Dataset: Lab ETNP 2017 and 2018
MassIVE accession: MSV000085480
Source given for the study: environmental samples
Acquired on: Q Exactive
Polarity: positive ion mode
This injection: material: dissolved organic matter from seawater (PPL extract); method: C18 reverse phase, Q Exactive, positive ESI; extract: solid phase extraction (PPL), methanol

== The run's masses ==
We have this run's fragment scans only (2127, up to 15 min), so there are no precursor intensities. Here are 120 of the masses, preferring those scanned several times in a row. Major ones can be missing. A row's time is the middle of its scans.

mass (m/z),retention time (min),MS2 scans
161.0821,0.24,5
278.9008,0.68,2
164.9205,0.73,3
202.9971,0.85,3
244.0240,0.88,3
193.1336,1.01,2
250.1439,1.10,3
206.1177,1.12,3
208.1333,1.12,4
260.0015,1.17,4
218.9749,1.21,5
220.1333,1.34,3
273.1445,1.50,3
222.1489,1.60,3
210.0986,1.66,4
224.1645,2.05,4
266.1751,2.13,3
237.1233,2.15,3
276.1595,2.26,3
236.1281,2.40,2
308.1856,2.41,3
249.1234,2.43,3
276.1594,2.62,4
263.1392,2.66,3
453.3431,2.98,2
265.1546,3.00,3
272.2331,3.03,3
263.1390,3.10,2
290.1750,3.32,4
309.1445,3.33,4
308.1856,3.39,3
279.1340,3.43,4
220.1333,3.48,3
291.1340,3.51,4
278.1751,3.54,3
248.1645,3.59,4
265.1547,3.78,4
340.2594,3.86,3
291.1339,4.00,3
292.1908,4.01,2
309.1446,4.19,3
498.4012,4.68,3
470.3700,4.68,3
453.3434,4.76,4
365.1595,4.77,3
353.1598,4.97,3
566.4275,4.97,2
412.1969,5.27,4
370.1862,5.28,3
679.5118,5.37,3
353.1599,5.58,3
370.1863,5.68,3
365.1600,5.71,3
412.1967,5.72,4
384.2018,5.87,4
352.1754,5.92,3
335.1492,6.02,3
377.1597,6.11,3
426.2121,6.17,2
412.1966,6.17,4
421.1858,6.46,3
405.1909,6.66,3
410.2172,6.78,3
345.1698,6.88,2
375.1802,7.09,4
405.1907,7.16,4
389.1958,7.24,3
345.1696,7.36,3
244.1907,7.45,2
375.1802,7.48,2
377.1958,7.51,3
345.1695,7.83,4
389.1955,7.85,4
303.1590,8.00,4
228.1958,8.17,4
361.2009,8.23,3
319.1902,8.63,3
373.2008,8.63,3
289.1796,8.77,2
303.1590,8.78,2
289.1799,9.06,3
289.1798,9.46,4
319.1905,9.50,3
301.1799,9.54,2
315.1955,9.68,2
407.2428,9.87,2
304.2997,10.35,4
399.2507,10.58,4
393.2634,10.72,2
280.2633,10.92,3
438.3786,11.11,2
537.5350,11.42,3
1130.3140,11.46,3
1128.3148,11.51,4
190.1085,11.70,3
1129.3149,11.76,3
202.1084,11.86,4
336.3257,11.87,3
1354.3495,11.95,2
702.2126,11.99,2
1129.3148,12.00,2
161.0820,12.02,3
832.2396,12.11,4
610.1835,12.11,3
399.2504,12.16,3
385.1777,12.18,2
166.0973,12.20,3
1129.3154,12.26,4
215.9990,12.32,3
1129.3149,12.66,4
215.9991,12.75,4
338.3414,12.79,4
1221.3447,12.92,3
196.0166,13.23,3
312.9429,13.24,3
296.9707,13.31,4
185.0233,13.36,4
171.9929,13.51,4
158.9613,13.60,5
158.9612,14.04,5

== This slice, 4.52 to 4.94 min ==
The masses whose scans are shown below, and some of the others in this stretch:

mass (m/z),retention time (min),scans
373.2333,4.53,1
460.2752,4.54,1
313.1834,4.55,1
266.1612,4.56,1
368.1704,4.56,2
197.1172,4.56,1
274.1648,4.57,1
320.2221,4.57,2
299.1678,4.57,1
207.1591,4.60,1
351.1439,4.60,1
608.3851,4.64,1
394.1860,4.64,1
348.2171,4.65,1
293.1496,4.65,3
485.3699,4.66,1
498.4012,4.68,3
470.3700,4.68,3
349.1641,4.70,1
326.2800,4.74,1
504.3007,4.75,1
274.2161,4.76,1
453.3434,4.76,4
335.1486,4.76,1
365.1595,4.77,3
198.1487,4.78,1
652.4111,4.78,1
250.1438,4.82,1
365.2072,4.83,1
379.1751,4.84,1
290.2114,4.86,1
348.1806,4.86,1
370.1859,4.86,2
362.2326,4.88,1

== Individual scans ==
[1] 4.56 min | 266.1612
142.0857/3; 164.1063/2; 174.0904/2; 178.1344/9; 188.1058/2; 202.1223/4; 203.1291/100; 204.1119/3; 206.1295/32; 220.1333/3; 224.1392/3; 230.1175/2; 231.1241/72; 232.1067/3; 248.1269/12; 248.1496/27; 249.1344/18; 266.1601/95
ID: Ion C12H20N5O2+, likely [M+H]+ of C12H19N5O2; structure open. Confidence 0.75.
Annotated peaks: 178.1344 C10H16N3+ | 203.1291 C11H15N4+ | 206.1295 C11H16N3O+ | 231.1241 C12H15N4O+ | 248.1269 C12H16N4O2+• | 249.1344 C12H17N4O2+ | 266.1601 precursor

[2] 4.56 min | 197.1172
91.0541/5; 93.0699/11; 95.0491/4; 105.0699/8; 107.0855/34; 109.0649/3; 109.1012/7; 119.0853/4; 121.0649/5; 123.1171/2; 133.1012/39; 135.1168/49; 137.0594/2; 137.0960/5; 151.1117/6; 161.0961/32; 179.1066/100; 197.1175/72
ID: Level 2: Loliolide | C11H16O3 | [M+H]+ | CC1(C)CC(O)CC2(C)OC(=O)C=C12. Compound class: Benzofurans.
Annotated peaks: 91.0541 C7H7+ | 93.0699 C7H9+ | 95.0491 C6H7O+ | 105.0699 C8H9+ | 107.0855 C8H11+ | 109.0649 C7H9O+ | 109.1012 C8H13+ | 119.0853 C9H11+ | 121.0649 C8H9O+ | 123.1171 C9H15+ | 133.1012 C10H13+ | 135.1168 C10H15+ | 137.0594 C8H9O2+ | 137.0960 C9H13O+ | 151.1117 C10H15O+ | 161.0961 C11H13O+ | 179.1066 C11H15O2+ | 197.1175 precursor

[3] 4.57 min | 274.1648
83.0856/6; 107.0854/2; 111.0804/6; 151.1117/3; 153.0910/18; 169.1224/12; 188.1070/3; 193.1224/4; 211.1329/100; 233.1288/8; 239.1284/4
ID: Ion formula C13H24NO5+; adduct and structure open. Confidence 1.00.
Annotated peaks: 83.0856 C6H11+ | 111.0804 C7H11O+ | 153.0910 C9H13O2+ | 169.1224 C10H17O2+ | 193.1224 C12H17O2+ | 211.1329 C12H19O3+

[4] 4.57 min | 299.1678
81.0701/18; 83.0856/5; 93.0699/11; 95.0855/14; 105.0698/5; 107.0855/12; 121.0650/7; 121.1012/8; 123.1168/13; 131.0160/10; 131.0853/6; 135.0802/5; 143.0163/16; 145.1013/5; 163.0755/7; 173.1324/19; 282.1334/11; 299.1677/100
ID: Tentative composition C16H27O3S+. Confidence 0.75.
Annotated peaks: 81.0701 C6H9+ | 83.0856 C6H11+ | 93.0699 C7H9+ | 95.0855 C7H11+ | 105.0698 C8H9+ | 107.0855 C8H11+ | 121.0650 C8H9O+ | 121.1012 C9H13+ | 123.1168 C9H15+ | 131.0160 C5H7O2S+ | 131.0853 C10H11+ | 135.0802 C9H11O+ | 143.0163 C6H7O2S+ | 145.1013 C11H13+ | 163.0755 C10H11O2+ | 173.1324 C13H17+ | 299.1677 precursor

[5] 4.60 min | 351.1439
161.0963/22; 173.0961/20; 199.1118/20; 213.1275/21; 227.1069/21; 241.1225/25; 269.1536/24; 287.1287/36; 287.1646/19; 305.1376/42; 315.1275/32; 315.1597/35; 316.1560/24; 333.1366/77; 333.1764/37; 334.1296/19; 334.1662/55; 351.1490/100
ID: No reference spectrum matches. No confident formula. Neutral losses: CH2O2 to 305.1376, CH2O2 + H2O to 287.1287.

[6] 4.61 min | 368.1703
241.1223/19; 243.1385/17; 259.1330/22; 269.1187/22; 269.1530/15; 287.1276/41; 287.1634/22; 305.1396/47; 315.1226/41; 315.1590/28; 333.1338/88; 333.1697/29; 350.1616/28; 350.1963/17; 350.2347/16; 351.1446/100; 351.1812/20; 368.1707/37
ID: Ion C18H26NO7+, likely [M+NH4]+ of C18H22O7; structure open. Confidence 0.96.
Annotated peaks: 241.1223 C16H17O2+ | 243.1385 C16H19O2+ | 259.1330 C16H19O3+ | 287.1276 C17H19O4+ | 315.1226 C18H19O5+ | 333.1338 C18H21O6+ | 351.1446 C18H23O7+ | 368.1707 precursor

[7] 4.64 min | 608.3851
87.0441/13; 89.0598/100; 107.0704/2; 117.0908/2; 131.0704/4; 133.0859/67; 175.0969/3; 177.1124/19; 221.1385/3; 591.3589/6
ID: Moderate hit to HO-PEG13-OH, OCCOCCOCCOCCOCCOCCOCCOCCOCCOCCOCCOCCOCCO; C26H54O14 as [M+NH4]+. The formula is firmer than the structure.
Annotated peaks: 87.0441 C4H7O2+ | 89.0598 C4H9O2+ | 117.0908 C6H13O2+ | 133.0859 C6H13O3+ | 177.1124 C8H17O4+ | 221.1385 C10H21O5+

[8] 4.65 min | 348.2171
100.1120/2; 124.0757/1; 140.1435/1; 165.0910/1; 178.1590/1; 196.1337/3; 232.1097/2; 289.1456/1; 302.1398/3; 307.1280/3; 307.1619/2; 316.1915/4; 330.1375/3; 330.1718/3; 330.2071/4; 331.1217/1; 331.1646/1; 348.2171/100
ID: Ion C20H30NO4+, likely [M+H]+ of C20H29NO4; structure open. Confidence 0.76.
Annotated peaks: 100.1120 C6H14N+ | 124.0757 C7H10NO+ | 140.1435 C9H18N+ | 165.0910 C10H13O2+ | 178.1590 C12H20N+ | 196.1337 C11H18NO2+ | 232.1097 C14H16O3+• | 316.1915 C19H26NO3+ | 330.2071 C20H28NO3+ | 348.2171 precursor

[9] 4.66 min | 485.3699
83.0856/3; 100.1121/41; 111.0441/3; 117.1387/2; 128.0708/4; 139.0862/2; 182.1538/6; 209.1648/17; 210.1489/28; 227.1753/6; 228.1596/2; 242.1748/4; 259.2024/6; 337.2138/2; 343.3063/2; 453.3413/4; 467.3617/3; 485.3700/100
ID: Ion C25H49N4O5+, likely [M+H]+ of C25H48N4O5; structure open. Confidence 0.98. Class: Carboxylic acids and derivatives.
Annotated peaks: 83.0856 C6H11+ | 100.1121 C6H14N+ | 111.0441 C6H7O2+ | 117.1387 C6H17N2+ | 128.0708 C6H10NO2+ | 139.0862 C7H11N2O+ | 182.1538 C11H20NO+ | 209.1648 C12H21N2O+ | 210.1489 C12H20NO2+ | 227.1753 C12H23N2O2+ | 228.1596 C12H22NO3+ | 242.1748 C13H24NO3+ | 259.2024 C13H27N2O3+ | 343.3063 C18H39N4O2+ | 485.3700 precursor

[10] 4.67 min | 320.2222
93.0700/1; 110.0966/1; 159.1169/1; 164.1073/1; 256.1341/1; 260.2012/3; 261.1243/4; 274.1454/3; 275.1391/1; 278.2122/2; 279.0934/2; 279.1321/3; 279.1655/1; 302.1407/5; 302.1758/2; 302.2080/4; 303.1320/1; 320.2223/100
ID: Ion formula C19H30NO3+; adduct and structure open.

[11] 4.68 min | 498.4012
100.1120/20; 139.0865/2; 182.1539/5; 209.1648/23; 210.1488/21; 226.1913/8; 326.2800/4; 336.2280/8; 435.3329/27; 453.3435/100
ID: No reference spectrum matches. No confident formula. Neutral losses: C2H7N to 453.3435. By mass alone: 100.1120 C6H14N+.

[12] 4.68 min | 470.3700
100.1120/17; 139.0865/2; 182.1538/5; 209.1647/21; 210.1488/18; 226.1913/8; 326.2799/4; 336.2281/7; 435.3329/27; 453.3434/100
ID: Tentatively O=C1CCCCC(=O)NCCCCCCNC(=O)CCCCC(=O)NCCCCCCN1 (C24H44N4O4, [M+NH4]+). Confidence 0.68. Class: Lactams.
Annotated peaks: 100.1120 C6H14N+ | 182.1538 C11H20NO+ | 209.1647 C12H21N2O+ | 210.1488 C12H20NO2+ | 226.1913 C12H24N3O+ | 326.2799 C18H36N3O2+ | 435.3329 C24H43N4O3+ | 453.3434 C24H45N4O4+
Possible structures for C24H44N4O4 [M+NH4]+ (probability): O=C1CCCCC(=O)NCCCCCCNC(=O)CCCCC(=O)NCCCCCCN1, p=68% | not listed, p=32%

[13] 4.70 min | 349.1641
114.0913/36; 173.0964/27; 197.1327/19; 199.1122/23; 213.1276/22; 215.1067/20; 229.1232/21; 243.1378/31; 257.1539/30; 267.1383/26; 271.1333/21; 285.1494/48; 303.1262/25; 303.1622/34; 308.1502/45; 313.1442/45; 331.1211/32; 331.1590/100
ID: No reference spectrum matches. No confident formula. Neutral losses: 2 H2O to 313.1442, CH2O2 + H2O to 285.1494. By mass alone: 114.0913 C6H12NO+.

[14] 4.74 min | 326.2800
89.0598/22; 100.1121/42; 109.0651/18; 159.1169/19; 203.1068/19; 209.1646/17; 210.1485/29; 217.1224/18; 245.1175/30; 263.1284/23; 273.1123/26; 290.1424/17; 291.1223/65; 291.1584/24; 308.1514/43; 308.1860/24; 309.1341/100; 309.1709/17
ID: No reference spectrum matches. No confident formula. By mass alone: 109.0651 C7H9O+, 100.1121 C6H14N+, 89.0598 C4H9O2+. Commonly read as 89.0598 (polyethylene glycol unit), though other structures fit.

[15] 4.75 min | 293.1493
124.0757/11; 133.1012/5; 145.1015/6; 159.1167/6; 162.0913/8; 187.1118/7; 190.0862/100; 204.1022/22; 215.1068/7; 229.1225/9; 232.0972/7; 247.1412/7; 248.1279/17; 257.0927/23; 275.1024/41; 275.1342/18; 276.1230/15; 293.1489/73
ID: Tentative composition C15H21N2O4+. A better scan would help confirm this. Confidence 0.88.
Annotated peaks: 124.0757 C7H10NO+ | 133.1012 C10H13+ | 145.1015 C11H13+ | 159.1167 C12H15+ | 162.0913 C10H12NO+ | 187.1118 C13H15O+ | 190.0862 C11H12NO2+ | 204.1022 C12H14NO2+ | 215.1068 C14H15O2+ | 232.0972 C13H14NO3+ | 248.1279 C14H18NO3+ | 276.1230 C15H18NO4+ | 293.1489 precursor
Possible structures for C15H20N2O4 [M+H]+ (probability): Bripiodionen, CC(C)C1OC(=C2C(=O)C(CC(N)=O)N=C2O)C=CC1C, p=31% | Epiderstatin, CC1CC(C)C(O)=NC1=CC(=O)CC1CC(=O)N=C(O)C1, p=19% | CC1CC(C)C(O)=C(C(=N)CC2CC(=O)NC(=O)C2)C1=O, p=3% | not listed, p=47%

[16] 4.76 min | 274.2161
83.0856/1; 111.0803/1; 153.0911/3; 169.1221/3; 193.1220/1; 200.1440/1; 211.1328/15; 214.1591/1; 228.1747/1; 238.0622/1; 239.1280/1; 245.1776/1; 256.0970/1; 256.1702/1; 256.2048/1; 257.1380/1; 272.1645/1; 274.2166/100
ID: Tentative composition C18H28NO+. A better scan would help confirm this.

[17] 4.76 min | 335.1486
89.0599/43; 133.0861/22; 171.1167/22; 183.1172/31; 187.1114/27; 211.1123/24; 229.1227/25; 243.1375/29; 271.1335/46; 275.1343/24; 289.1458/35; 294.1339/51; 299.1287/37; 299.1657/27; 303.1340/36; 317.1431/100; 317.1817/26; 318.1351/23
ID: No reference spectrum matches. No confident formula. Neutral losses: 2 H2O to 299.1287, CH2O2 + H2O to 271.1335. By mass alone: 171.1167 C13H15+, 133.0861 C6H13O3+, 89.0599 C4H9O2+. Commonly read as 133.0861 (polyethylene glycol unit), 89.0599 (polyethylene glycol unit), though other structures fit.

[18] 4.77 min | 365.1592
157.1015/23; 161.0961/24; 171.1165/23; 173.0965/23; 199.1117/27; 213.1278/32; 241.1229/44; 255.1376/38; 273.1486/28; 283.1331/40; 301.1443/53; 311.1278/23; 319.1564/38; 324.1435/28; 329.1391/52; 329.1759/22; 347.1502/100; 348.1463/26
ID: Ion C19H25O7+, likely [M+H]+ of C19H24O7; structure open. Confidence 0.91.
Annotated peaks: 157.1015 C12H13+ | 161.0961 C11H13O+ | 171.1165 C13H15+ | 173.0965 C12H13O+ | 199.1117 C14H15O+ | 213.1278 C15H17O+ | 241.1229 C16H17O2+ | 255.1376 C17H19O2+ | 273.1486 C17H21O3+ | 283.1331 C18H19O3+ | 301.1443 C18H21O4+ | 311.1278 C19H19O4+ | 329.1391 C19H21O5+ | 347.1502 C19H23O6+

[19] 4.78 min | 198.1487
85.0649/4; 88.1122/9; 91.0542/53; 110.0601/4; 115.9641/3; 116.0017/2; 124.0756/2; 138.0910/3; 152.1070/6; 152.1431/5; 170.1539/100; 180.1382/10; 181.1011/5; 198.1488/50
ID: Ion formula C11H20NO2+; adduct and structure open. Confidence 1.00.
Annotated peaks: 85.0649 C5H9O+ | 88.1122 C5H14N+ | 91.0542 C7H7+ | 152.1070 C9H14NO+ | 152.1431 C10H18N+ | 170.1539 C10H20NO+ | 180.1382 C11H18NO+ | 198.1488 precursor

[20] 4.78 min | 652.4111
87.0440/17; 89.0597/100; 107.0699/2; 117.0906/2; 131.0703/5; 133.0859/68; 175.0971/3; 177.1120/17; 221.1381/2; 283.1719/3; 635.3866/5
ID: Level 3: C28H58O15 | [M+NH4]+ | HO-PEG14-OH or isomer | OCCOCCOCCOCCOCCOCCOCCOCCOCCOCCOCCOCCOCCOCCO.
Annotated peaks: 87.0440 C4H7O2+ | 89.0597 C4H9O2+ | 117.0906 C6H13O2+ | 131.0703 C6H11O3+ | 133.0859 C6H13O3+ | 175.0971 C8H15O4+ | 177.1120 C8H17O4+ | 221.1381 C10H21O5+ | 635.3866 C28H59O15+

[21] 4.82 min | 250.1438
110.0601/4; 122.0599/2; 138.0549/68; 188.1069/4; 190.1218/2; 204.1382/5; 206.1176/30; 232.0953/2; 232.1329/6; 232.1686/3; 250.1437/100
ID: Ion formula C14H20NO3+; adduct and structure open. Confidence 0.99.
Annotated peaks: 110.0601 C6H8NO+ | 138.0549 C7H8NO2+ | 188.1069 C12H14NO+ | 204.1382 C13H18NO+ | 206.1176 C12H16NO2+ | 232.1329 C14H18NO2+ | 250.1437 precursor

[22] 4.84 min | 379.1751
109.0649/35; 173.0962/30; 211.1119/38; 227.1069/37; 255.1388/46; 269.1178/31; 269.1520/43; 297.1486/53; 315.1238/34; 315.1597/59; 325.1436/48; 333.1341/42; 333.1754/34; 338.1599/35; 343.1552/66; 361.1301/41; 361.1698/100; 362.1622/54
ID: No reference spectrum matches. No confident formula. Neutral losses: 2 H2O to 343.1552, C2H6O to 333.1341, 3 H2O to 325.1436, CH2O2 + H2O to 315.1597. By mass alone: 109.0649 C7H9O+.

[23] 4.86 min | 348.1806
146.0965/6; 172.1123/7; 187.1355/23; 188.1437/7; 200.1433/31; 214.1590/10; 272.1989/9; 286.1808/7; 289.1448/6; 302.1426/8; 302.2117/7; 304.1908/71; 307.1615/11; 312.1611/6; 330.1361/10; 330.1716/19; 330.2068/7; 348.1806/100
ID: Tentative composition C19H26NO5+. Confidence 0.71.
Annotated peaks: 146.0965 C10H12N+ | 172.1123 C12H14N+ | 187.1355 C13H17N+• | 188.1437 C13H18N+ | 200.1433 C14H18N+ | 214.1590 C15H20N+ | 286.1808 C18H24NO2+ | 304.1908 C18H26NO3+ | 348.1806 precursor

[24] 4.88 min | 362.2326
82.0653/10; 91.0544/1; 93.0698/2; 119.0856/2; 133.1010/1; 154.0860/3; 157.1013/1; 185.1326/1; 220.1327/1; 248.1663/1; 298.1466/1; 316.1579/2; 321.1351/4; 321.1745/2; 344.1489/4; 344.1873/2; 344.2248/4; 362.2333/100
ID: Ion formula C21H32NO4+; adduct and structure open. Confidence 0.91.
Annotated peaks: 82.0653 C5H8N+ | 91.0544 C7H7+ | 93.0698 C7H9+ | 119.0856 C9H11+ | 133.1010 C10H13+ | 154.0860 C8H12NO2+ | 157.1013 C12H13+ | 185.1326 C14H17+ | 220.1327 C13H18NO2+ | 362.2333 precursor
Possible structures for C21H31NO4 [M+H]+ (probability): CN1C(=O)C=CC2(C)C3CCC4(C)C(O)C(CC(=O)O)CC4C3CCC12, p=13% | CN1C(=O)C=CC2(C)C3CCC4(C)C(O)CCC4C3CC(CC(=O)O)C12, p=8% | CN1C(=O)C=CC2(C)C3CCC4(C)C(CCC4(O)CC(=O)O)C3CCC12, p=7% | not listed, p=72%

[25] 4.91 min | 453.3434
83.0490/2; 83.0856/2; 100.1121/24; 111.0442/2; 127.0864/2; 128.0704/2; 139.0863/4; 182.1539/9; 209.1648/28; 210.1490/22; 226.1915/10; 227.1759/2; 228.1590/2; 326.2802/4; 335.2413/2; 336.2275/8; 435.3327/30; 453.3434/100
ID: This mass peaks at the same time as that of scan 12, and together they fit one molecule, C24H44N4O4, as [M+NH4]+ there and [M+H]+ here. The ion is then C24H45N4O4+.
Annotated peaks: 83.0490 C5H7O+ | 83.0856 C6H11+ | 100.1121 C6H14N+ | 111.0442 C6H7O2+ | 127.0864 C6H11N2O+ | 128.0704 C6H10NO2+ | 139.0863 C7H11N2O+ | 182.1539 C11H20NO+ | 209.1648 C12H21N2O+ | 210.1490 C12H20NO2+ | 226.1915 C12H24N3O+ | 227.1759 C12H23N2O2+ | 228.1590 C12H22NO3+ | 326.2802 C18H36N3O2+ | 336.2275 C18H30N3O3+ | 435.3327 C24H43N4O3+ | 453.3434 precursor

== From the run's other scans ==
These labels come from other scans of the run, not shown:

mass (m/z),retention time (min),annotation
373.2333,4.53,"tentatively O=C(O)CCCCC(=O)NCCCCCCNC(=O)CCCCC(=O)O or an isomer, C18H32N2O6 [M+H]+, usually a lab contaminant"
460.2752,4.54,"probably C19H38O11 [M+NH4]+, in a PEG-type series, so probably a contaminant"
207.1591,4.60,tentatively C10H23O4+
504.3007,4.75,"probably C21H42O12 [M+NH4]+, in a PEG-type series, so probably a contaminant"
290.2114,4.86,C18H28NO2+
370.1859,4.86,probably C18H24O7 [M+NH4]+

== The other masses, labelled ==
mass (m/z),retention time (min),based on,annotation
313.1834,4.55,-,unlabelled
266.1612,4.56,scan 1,probably C12H19N5O2 [M+H]+
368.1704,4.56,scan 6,probably C18H22O7 [M+NH4]+
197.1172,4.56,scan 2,"putatively Loliolide, C11H16O3 [M+H]+"
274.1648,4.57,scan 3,C13H24NO5+
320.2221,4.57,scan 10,probably C19H30NO3+
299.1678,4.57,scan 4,tentatively C16H27O3S+
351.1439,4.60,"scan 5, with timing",probably [M+H]+ of the molecule that gives 368.1704 (C18H22O7)
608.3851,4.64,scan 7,"tentatively HO-PEG13-OH or an isomer, C26H54O14 [M+NH4]+, usually a lab contaminant"
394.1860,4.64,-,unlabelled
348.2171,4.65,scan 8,probably C20H29NO4 [M+H]+
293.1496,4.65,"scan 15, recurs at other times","tentatively C15H21N2O4+ (perhaps background, or a peak's tail)"
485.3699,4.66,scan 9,probably C25H48N4O5 [M+H]+
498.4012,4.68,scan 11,unlabelled
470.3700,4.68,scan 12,"tentatively O=C1CCCCC(=O)NCCCCCCNC(=O)CCCCC(=O)NCCCCCCN1, C24H44N4O4 [M+NH4]+, usually a lab contaminant"
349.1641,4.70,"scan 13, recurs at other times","unlabelled (perhaps background, or a peak's tail)"
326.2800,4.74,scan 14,unlabelled
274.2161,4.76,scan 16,tentatively C18H28NO+
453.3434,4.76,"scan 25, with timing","probably [M+H]+ of the molecule that gives 470.3700 (tentatively O=C1CCCCC(=O)NCCCCCCNC(=O)CCCCC(=O)NCCCCCCN1), usually a lab contaminant"
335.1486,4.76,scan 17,unlabelled
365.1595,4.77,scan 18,probably C19H24O7 [M+H]+
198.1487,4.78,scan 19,C11H20NO2+
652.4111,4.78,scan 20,"tentatively HO-PEG14-OH or an isomer, C28H58O15 [M+NH4]+, usually a lab contaminant"
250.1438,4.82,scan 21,C14H20NO3+
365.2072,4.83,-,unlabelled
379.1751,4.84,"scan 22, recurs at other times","unlabelled (perhaps background, or a peak's tail)"
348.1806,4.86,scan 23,tentatively C19H26NO5+
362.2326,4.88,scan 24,C21H32NO4+

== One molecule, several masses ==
- At 4.56 min, 2 masses probably come from one molecule, C18H22O7: 368.1704 [M+NH4]+ and 351.1439 [M+H]+.
- At 4.68 min, 2 masses probably come from one molecule, tentatively O=C1CCCCC(=O)NCCCCCCNC(=O)CCCCC(=O)NCCCCCCN1 (C24H44N4O4), usually a lab contaminant: 470.3700 [M+NH4]+ and 453.3434 [M+H]+.